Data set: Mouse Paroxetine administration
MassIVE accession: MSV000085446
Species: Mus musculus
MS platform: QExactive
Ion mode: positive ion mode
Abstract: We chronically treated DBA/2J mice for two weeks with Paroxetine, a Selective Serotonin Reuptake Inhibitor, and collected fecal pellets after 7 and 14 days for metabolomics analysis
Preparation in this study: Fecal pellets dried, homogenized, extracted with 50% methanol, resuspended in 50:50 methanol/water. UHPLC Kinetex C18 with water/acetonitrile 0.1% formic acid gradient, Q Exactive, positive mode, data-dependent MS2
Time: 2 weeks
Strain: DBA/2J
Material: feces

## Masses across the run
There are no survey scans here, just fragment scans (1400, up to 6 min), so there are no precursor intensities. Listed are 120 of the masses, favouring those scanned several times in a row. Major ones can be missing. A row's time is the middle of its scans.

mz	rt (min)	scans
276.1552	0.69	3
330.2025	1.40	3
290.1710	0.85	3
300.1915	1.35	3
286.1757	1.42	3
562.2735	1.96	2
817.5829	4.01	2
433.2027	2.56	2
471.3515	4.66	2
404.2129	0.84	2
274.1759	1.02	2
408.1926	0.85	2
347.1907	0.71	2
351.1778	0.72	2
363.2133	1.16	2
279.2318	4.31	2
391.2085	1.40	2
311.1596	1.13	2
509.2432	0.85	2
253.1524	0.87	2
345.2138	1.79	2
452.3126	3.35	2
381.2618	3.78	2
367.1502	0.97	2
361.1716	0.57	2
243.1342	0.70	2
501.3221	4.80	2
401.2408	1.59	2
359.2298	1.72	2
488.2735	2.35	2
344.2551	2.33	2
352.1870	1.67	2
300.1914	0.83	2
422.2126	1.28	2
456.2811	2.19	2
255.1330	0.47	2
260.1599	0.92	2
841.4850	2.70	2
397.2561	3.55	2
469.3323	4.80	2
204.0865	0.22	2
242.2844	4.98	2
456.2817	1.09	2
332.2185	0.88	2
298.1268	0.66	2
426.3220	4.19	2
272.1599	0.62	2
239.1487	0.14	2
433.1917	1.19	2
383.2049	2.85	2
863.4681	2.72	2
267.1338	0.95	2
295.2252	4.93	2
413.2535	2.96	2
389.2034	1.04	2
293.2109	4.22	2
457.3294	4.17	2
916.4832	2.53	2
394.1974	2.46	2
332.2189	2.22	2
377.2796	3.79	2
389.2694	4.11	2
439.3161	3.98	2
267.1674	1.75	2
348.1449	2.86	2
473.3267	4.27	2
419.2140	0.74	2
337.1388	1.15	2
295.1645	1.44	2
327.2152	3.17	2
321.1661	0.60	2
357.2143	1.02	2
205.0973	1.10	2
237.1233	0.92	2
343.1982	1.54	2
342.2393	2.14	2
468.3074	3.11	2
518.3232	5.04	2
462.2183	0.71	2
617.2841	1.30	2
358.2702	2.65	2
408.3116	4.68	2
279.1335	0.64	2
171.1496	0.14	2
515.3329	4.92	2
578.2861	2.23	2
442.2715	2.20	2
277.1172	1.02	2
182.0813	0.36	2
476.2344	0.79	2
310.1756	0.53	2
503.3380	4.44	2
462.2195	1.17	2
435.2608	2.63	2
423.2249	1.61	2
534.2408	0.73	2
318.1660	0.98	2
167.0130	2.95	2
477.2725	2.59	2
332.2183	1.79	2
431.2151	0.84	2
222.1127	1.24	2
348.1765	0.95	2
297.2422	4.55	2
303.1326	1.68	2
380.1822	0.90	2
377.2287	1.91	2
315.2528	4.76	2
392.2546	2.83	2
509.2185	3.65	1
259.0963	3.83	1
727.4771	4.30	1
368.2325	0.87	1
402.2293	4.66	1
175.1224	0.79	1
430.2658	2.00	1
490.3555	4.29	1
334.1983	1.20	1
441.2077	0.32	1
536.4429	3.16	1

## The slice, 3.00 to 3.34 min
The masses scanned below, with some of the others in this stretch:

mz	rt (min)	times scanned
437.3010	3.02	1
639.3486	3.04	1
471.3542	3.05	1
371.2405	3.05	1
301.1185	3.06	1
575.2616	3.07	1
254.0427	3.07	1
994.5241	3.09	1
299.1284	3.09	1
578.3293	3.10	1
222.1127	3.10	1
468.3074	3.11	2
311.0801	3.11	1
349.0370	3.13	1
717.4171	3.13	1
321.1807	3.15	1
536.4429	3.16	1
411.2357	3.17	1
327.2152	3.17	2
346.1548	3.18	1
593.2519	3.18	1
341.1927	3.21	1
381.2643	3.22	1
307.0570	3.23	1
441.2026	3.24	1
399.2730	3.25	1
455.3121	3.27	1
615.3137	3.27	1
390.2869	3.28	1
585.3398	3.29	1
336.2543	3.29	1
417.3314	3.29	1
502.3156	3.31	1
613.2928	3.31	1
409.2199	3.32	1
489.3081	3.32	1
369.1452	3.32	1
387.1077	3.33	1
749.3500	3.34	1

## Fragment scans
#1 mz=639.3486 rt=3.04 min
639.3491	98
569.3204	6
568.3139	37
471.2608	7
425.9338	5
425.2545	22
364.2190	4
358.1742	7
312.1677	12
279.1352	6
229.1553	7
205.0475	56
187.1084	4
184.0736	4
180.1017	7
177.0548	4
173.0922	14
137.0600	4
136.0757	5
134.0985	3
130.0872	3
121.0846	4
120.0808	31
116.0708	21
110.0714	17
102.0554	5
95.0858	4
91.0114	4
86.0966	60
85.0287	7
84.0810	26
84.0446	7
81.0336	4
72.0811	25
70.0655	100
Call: C31H48N6NaO7+; most likely C31H48N6O7 as [M+Na]+. No structure assigned. Estimated probability 0.89. Class: Polypeptides. Another ion of the same compound would help confirm this.
Assigned peaks:
- 70.0655: C4H8N+
- 72.0811: C4H10N+
- 81.0336: C5H5O+
- 84.0446: C4H6NO+
- 84.0810: C5H10N+
- 85.0287: C4H5O2+
- 86.0966: C5H12N+
- 102.0554: C4H8NO2+
- 110.0714: C5H8N3+
- 116.0708: C5H10NO2+
- 120.0808: C8H10N+
- 136.0757: C8H10NO+
- 137.0600: C8H9O2+
- 173.0922: C7H13N2O3+
- 177.0548: C10H9O3+
- 180.1017: C10H14NO2+
- 639.3491: C31H48N6NaO7+ precursor

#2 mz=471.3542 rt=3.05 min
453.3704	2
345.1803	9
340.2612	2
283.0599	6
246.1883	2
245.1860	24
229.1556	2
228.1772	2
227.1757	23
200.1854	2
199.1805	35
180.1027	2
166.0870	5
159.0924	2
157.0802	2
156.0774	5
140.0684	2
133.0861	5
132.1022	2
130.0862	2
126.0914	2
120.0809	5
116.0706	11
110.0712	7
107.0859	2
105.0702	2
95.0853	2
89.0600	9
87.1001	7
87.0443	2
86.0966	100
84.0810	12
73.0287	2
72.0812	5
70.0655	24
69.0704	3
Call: C24H47N4O5+; most likely C24H46N4O5 as [M+H]+. No structure assigned. Estimated probability 0.96.
Assigned peaks:
- 70.0655: C4H8N+
- 72.0812: C4H10N+
- 84.0810: C5H10N+
- 86.0966: C5H12N+
- 110.0712: C5H8N3+
- 116.0706: C5H10NO2+
- 120.0809: C8H10N+
- 156.0774: C6H10N3O2+
- 166.0870: C9H12NO2+
- 199.1805: C11H23N2O+
- 227.1757: C12H23N2O2+
- 245.1860: C12H25N2O3+

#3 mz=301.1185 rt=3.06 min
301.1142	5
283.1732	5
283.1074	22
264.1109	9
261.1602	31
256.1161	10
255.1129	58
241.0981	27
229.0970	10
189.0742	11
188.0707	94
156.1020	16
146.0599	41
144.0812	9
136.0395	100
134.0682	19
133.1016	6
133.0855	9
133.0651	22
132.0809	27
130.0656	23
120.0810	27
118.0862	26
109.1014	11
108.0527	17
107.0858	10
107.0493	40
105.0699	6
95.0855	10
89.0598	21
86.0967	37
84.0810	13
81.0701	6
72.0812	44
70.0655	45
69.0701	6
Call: C16H17N2O4+; most likely C16H16N2O4 as [M+H]+. No structure assigned. Estimated probability 0.94.
Assigned peaks:
- 69.0701: C5H9+
- 70.0655: C4H8N+
- 72.0812: C4H10N+
- 81.0701: C6H9+
- 84.0810: C5H10N+
- 95.0855: C7H11+
- 105.0699: C8H9+
- 107.0493: C7H7O+
- 107.0858: C8H11+
- 109.1014: C8H13+
- 120.0810: C8H10N+
- 130.0656: C9H8N+
- 132.0809: C9H10N+
- 133.0651: C9H9O+
- 133.1016: C10H13+
- 136.0395: C7H6NO2+
- 144.0812: C10H10N+
- 146.0599: C9H8NO+
- 188.0707: C11H10NO2+
- 229.0970: C13H13N2O2+
- 241.0981: C14H13N2O2+
- 255.1129: C15H15N2O2+
- 283.1074: C16H15N2O3+

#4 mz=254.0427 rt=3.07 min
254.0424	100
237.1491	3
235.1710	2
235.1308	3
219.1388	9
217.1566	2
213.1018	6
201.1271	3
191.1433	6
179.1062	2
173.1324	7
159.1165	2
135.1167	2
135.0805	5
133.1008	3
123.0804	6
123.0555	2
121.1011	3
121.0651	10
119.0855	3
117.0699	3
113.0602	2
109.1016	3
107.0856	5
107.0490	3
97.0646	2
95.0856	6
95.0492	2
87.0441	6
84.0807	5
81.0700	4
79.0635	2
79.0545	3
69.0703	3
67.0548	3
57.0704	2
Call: Small ions: 113.0602 C6H9O2+, 87.0441 C4H7O2+, 84.0807 C5H10N+, 79.0545 C6H7+, 69.0703 C5H9+, 67.0548 C5H7+, 57.0704 C4H9+. Possible markers: 84.0807 (lysine or pipecolate immonium).

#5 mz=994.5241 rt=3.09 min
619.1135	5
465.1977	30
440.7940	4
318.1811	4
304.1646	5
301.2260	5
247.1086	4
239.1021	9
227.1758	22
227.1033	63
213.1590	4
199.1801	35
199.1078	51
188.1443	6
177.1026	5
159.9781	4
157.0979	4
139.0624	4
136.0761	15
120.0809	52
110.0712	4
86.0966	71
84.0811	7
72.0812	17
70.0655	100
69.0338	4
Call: Small ions: 136.0761 C8H10NO+, 120.0809 C8H10N+, 86.0966 C5H12N+, 84.0811 C5H10N+, 72.0812 C4H10N+, 70.0655 C4H8N+. Possible markers: 120.0809 (phenylalanine immonium), 86.0966 (leucine or isoleucine immonium), 70.0655 (proline immonium).

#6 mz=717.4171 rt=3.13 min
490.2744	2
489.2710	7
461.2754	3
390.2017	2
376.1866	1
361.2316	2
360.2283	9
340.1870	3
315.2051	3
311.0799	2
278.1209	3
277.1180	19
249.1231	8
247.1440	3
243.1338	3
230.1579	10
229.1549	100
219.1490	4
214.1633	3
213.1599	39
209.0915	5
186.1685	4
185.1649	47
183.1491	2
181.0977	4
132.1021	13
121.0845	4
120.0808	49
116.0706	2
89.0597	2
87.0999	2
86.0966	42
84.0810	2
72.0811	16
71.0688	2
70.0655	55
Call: C36H57N6O9+; most likely C36H56N6O9 as [M+H]+. No structure assigned. Estimated probability 0.99. Class: Polypeptides.
Assigned peaks:
- 70.0655: C4H8N+
- 72.0811: C4H10N+
- 86.0966: C5H12N+
- 120.0808: C8H10N+
- 132.1021: C6H14NO2+
- 181.0977: C9H13N2O2+
- 185.1649: C10H21N2O+
- 209.0915: C10H13N2O3+
- 213.1599: C11H21N2O2+
- 229.1549: C11H21N2O3+
- 249.1231: C13H17N2O3+
- 277.1180: C14H17N2O4+
- 360.2283: C20H30N3O3+
- 489.2710: C25H37N4O6+

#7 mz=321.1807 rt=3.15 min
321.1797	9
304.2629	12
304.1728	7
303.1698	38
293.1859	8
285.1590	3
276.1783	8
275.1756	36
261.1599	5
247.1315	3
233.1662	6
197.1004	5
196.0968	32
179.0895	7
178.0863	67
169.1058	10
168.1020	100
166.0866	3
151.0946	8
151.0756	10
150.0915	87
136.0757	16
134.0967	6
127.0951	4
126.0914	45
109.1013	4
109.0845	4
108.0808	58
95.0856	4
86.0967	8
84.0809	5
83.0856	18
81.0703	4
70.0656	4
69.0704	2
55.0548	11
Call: C17H25N2O4+; most likely C17H24N2O4 as [M+H]+. No structure assigned. Estimated probability 0.92.
Assigned peaks:
- 55.0548: C4H7+
- 83.0856: C6H11+
- 84.0809: C5H10N+
- 86.0967: C5H12N+
- 95.0856: C7H11+
- 108.0808: C7H10N+
- 109.1013: C8H13+
- 126.0914: C7H12NO+
- 134.0967: C9H12N+
- 136.0757: C8H10NO+
- 150.0915: C9H12NO+
- 151.0756: C9H11O2+
- 168.1020: C9H14NO2+
- 178.0863: C10H12NO2+
- 196.0968: C10H14NO3+
- 233.1662: C14H21N2O+
- 261.1599: C15H21N2O2+
- 275.1756: C16H23N2O2+
- 293.1859: C16H25N2O3+
- 303.1698: C17H23N2O3+
- 321.1797: C17H25N2O4+ precursor

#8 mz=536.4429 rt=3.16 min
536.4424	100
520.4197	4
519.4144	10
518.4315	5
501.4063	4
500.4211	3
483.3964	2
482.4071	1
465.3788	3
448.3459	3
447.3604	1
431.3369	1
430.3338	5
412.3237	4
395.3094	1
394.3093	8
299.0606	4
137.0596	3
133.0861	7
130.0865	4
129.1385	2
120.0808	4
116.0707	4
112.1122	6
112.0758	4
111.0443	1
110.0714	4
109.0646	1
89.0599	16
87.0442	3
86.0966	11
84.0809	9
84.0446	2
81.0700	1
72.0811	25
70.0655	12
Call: C31H58N3O4+; most likely C31H57N3O4 as [M+H]+. No structure assigned. Estimated probability 0.97. Class: Steroids and steroid derivatives.
Possible structures for C31H57N3O4 [M+H]+ (probability):
- CC(CCC(=O)NCCCNCCCCN)C1CCC2C3C(O)C(O)C4CC(O)CCC4(C)C3CCC12C (in silico) (0.10)
- CC(CCC(=O)NCCCNCCCCN)C1C(O)CC2C3C(O)CC4CC(O)CCC4(C)C3CCC21C (in silico) (0.03)
- something else (0.87)
Assigned peaks:
- 70.0655: C4H8N+
- 72.0811: C4H10N+
- 81.0700: C6H9+
- 84.0446: C4H6NO+
- 84.0809: C5H10N+
- 86.0966: C5H12N+
- 87.0442: C4H7O2+
- 109.0646: C7H9O+
- 110.0714: C5H8N3+
- 111.0443: C6H7O2+
- 112.0758: C6H10NO+
- 112.1122: C7H14N+
- 116.0707: C5H10NO2+
- 120.0808: C8H10N+
- 129.1385: C7H17N2+
- 130.0865: C6H12NO2+
- 137.0596: C8H9O2+
- 394.3093: C24H42O4+•
- 447.3604: C27H47N2O3+
- 483.3964: C31H51N2O2+
- 500.4211: C31H54N3O2+
- 501.4063: C31H53N2O3+
- 518.4315: C31H56N3O3+
- 519.4144: C31H55N2O4+
- 536.4424: C31H58N3O4+ precursor

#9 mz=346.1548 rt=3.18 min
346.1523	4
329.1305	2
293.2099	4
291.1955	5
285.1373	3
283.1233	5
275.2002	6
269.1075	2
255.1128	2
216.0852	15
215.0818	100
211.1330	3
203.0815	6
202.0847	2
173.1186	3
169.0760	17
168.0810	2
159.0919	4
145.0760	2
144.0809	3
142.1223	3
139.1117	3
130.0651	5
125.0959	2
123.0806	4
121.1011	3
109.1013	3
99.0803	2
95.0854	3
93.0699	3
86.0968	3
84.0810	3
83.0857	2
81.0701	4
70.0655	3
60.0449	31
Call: C21H20N3O2+; most likely C21H19N3O2 as [M+H]+. No structure assigned. Estimated probability 0.97.
Possible structures for C21H19N3O2 [M+H]+ (probability):
- O=C(O)C1Cc2c([nH]c3ccccc23)C(Cc2c[nH]c3ccccc23)N1 (0.48)
- O=C(O)C1Cc2c([nH]c3ccccc23)C(Cc2cc3ccccc3[nH]2)N1 (0.07)
- O=C1NC(Cc2c[nH]c3ccccc23)C(=O)N2Cc3ccccc3CC12 (0.03)
- something else (0.42)
Assigned peaks:
- 60.0449: C2H6NO+
- 81.0701: C6H9+
- 130.0651: C9H8N+
- 159.0919: C10H11N2+
- 169.0760: C11H9N2+
- 203.0815: C11H11N2O2+
- 215.0818: C12H11N2O2+
- 283.1233: C20H15N2+
- 346.1523: C21H20N3O2+ precursor

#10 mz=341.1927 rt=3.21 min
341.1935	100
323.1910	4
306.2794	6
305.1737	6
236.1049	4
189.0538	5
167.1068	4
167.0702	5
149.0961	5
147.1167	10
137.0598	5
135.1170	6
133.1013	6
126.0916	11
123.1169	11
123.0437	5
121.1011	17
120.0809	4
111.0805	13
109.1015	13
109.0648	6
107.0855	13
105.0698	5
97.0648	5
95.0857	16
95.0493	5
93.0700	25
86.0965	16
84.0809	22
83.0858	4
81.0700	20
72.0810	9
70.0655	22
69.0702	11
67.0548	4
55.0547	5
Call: Small ions: 147.1167 C11H15+, 135.1170 C10H15+, 133.1013 C10H13+, 126.0916 C7H12NO+, 123.1169 C9H15+, 121.1011 C9H13+, 120.0809 C8H10N+, 109.1015 C8H13+, 107.0855 C8H11+, 105.0698 C8H9+, 95.0857 C7H11+, 93.0700 C7H9+, 86.0965 C5H12N+, 84.0809 C5H10N+, 83.0858 C6H11+, 81.0700 C6H9+, 72.0810 C4H10N+, 70.0655 C4H8N+, 69.0702 C5H9+, 67.0548 C5H7+, 55.0547 C4H7+. Possible markers: 120.0809 (phenylalanine immonium), 86.0965 (leucine or isoleucine immonium), 84.0809 (lysine or pipecolate immonium).

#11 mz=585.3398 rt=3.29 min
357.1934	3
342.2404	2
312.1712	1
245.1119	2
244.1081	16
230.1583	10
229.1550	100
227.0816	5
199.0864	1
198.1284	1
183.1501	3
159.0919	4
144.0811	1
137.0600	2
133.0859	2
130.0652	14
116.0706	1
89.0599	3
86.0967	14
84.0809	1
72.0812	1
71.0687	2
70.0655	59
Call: Small ions: 130.0652 C9H8N+, 86.0967 C5H12N+, 70.0655 C4H8N+. Possible markers: 70.0655 (proline immonium).

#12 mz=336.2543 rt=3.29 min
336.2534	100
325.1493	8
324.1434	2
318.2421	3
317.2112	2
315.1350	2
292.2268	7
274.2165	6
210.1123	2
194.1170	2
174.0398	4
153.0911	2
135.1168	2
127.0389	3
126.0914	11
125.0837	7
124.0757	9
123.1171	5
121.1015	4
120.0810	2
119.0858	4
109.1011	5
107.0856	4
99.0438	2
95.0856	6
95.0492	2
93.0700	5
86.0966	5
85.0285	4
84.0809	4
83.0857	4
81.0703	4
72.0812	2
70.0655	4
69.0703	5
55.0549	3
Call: Composition C20H34NO3+; not identified further. Estimated probability 0.96.
Assigned peaks:
- 55.0549: C4H7+
- 69.0703: C5H9+
- 70.0655: C4H8N+
- 72.0812: C4H10N+
- 81.0703: C6H9+
- 83.0857: C6H11+
- 84.0809: C5H10N+
- 85.0285: C4H5O2+
- 86.0966: C5H12N+
- 93.0700: C7H9+
- 95.0492: C6H7O+
- 95.0856: C7H11+
- 99.0438: C5H7O2+
- 107.0856: C8H11+
- 109.1011: C8H13+
- 119.0858: C9H11+
- 120.0810: C8H10N+
- 121.1015: C9H13+
- 123.1171: C9H15+
- 124.0757: C7H10NO+
- 126.0914: C7H12NO+
- 127.0389: C6H7O3+
- 135.1168: C10H15+
- 153.0911: C9H13O2+
- 194.1170: C11H16NO2+
- 210.1123: C11H16NO3+
- 274.2165: C18H28NO+
- 292.2268: C18H30NO2+
- 318.2421: C20H32NO2+
- 336.2534: C20H34NO3+ precursor

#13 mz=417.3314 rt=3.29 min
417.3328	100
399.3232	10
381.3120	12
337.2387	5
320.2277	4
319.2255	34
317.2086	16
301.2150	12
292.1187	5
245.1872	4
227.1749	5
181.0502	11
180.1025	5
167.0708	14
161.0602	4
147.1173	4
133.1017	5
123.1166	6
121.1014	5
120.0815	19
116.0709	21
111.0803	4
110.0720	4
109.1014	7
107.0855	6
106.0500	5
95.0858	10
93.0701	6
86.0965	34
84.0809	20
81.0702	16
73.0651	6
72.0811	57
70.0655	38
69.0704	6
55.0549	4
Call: Composition C22H45N2O5+; not identified further. Estimated probability 0.99.
Assigned peaks:
- 55.0549: C4H7+
- 69.0704: C5H9+
- 70.0655: C4H8N+
- 72.0811: C4H10N+
- 73.0651: C4H9O+
- 81.0702: C6H9+
- 84.0809: C5H10N+
- 86.0965: C5H12N+
- 93.0701: C7H9+
- 95.0858: C7H11+
- 106.0500: C3H8NO3+
- 107.0855: C8H11+
- 109.1014: C8H13+
- 111.0803: C7H11O+
- 116.0709: C5H10NO2+
- 120.0815: C8H10N+
- 121.1014: C9H13+
- 123.1166: C9H15+
- 133.1017: C10H13+
- 147.1173: C11H15+
- 161.0602: C10H9O2+
- 167.0708: C9H11O3+
- 180.1025: C10H14NO2+
- 181.0502: C9H9O4+
- 227.1749: C12H23N2O2+
- 245.1872: C12H25N2O3+
- 317.2086: C15H29N2O5+
- 381.3120: C22H41N2O3+
- 399.3232: C22H43N2O4+
- 417.3328: C22H45N2O5+ precursor

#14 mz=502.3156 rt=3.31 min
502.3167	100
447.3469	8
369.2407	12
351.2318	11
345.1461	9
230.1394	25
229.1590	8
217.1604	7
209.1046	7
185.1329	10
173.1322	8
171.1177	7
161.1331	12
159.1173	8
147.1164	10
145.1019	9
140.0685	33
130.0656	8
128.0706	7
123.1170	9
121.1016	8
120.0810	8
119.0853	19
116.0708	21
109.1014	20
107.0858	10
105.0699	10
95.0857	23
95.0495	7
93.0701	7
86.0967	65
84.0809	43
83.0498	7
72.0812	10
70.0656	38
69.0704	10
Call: Ion formula probably C29H44NO6+. This scan alone may not settle the call. Estimated probability 0.85.
Assigned peaks:
- 69.0704: C5H9+
- 70.0656: C4H8N+
- 72.0812: C4H10N+
- 83.0498: C5H7O+
- 84.0809: C5H10N+
- 86.0967: C5H12N+
- 93.0701: C7H9+
- 95.0495: C6H7O+
- 95.0857: C7H11+
- 105.0699: C8H9+
- 107.0858: C8H11+
- 109.1014: C8H13+
- 116.0708: C5H10NO2+
- 119.0853: C9H11+
- 120.0810: C8H10N+
- 121.1016: C9H13+
- 123.1170: C9H15+
- 128.0706: C6H10NO2+
- 130.0656: C9H8N+
- 145.1019: C11H13+
- 147.1164: C11H15+
- 159.1173: C12H15+
- 161.1331: C12H17+
- 171.1177: C13H15+
- 173.1322: C13H17+
- 185.1329: C14H17+
- 209.1046: C11H15NO3+•
- 229.1590: C16H21O+
- 230.1394: C11H20NO4+
- 351.2318: C24H31O2+
- 369.2407: C24H33O3+
- 502.3167: C29H44NO6+ precursor

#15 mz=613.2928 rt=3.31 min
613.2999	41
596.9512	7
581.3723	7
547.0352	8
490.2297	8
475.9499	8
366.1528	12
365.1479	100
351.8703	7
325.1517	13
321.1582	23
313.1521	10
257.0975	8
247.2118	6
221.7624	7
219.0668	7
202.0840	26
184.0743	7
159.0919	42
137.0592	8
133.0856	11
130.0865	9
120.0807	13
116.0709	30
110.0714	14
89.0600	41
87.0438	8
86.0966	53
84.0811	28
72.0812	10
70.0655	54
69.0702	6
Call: Small ions: 159.0919 C10H11N2+, 130.0865 C6H12NO2+, 120.0807 C8H10N+, 116.0709 C5H10NO2+, 89.0600 C4H9O2+, 87.0438 C4H7O2+, 86.0966 C5H12N+, 84.0811 C5H10N+, 72.0812 C4H10N+, 70.0655 C4H8N+, 69.0702 C5H9+. Possible markers: 159.0919 (tryptophan immonium), 89.0600 (polyethylene glycol unit), 84.0811 (lysine or pipecolate immonium).

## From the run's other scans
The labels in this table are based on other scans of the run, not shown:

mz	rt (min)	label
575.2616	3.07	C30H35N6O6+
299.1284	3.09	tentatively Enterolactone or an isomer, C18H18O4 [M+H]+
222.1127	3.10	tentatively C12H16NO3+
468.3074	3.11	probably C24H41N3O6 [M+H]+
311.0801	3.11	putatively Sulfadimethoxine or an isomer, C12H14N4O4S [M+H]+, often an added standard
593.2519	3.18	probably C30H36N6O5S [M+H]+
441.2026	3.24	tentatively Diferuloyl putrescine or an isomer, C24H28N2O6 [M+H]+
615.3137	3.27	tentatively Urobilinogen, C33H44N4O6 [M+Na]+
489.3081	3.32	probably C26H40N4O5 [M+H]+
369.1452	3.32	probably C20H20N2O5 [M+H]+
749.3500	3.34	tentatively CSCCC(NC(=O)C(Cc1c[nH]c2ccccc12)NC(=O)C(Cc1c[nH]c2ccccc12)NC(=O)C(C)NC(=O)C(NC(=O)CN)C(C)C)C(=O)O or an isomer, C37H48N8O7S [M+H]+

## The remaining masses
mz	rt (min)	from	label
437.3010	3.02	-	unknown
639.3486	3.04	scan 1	probably C31H48N6O7 [M+Na]+
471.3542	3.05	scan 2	probably C24H46N4O5 [M+H]+
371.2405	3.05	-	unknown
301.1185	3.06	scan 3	probably C16H16N2O4 [M+H]+
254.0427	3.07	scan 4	unknown
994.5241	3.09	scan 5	unknown
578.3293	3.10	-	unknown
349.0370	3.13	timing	probably [M+K]+ of the molecule that gives 311.0801 (putatively Sulfadimethoxine or an isomer), often an added standard
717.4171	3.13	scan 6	probably C36H56N6O9 [M+H]+
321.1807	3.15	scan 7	probably C17H24N2O4 [M+H]+
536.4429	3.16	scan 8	probably C31H57N3O4 [M+H]+
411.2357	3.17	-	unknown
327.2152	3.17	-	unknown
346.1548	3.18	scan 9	probably C21H19N3O2 [M+H]+
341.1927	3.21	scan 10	unknown
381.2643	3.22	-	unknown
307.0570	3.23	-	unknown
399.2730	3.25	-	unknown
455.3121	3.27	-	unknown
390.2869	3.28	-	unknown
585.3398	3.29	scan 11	unknown
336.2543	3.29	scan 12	C20H34NO3+
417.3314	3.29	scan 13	C22H45N2O5+
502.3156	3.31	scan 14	tentatively C29H44NO6+
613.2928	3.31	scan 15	unknown
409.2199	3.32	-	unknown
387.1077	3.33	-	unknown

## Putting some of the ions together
- At 3.11 min, 2 masses probably come from one molecule, putatively Sulfadimethoxine or an isomer (C12H14N4O4S), often an added standard: 311.0801 [M+H]+ and 349.0370 [M+K]+.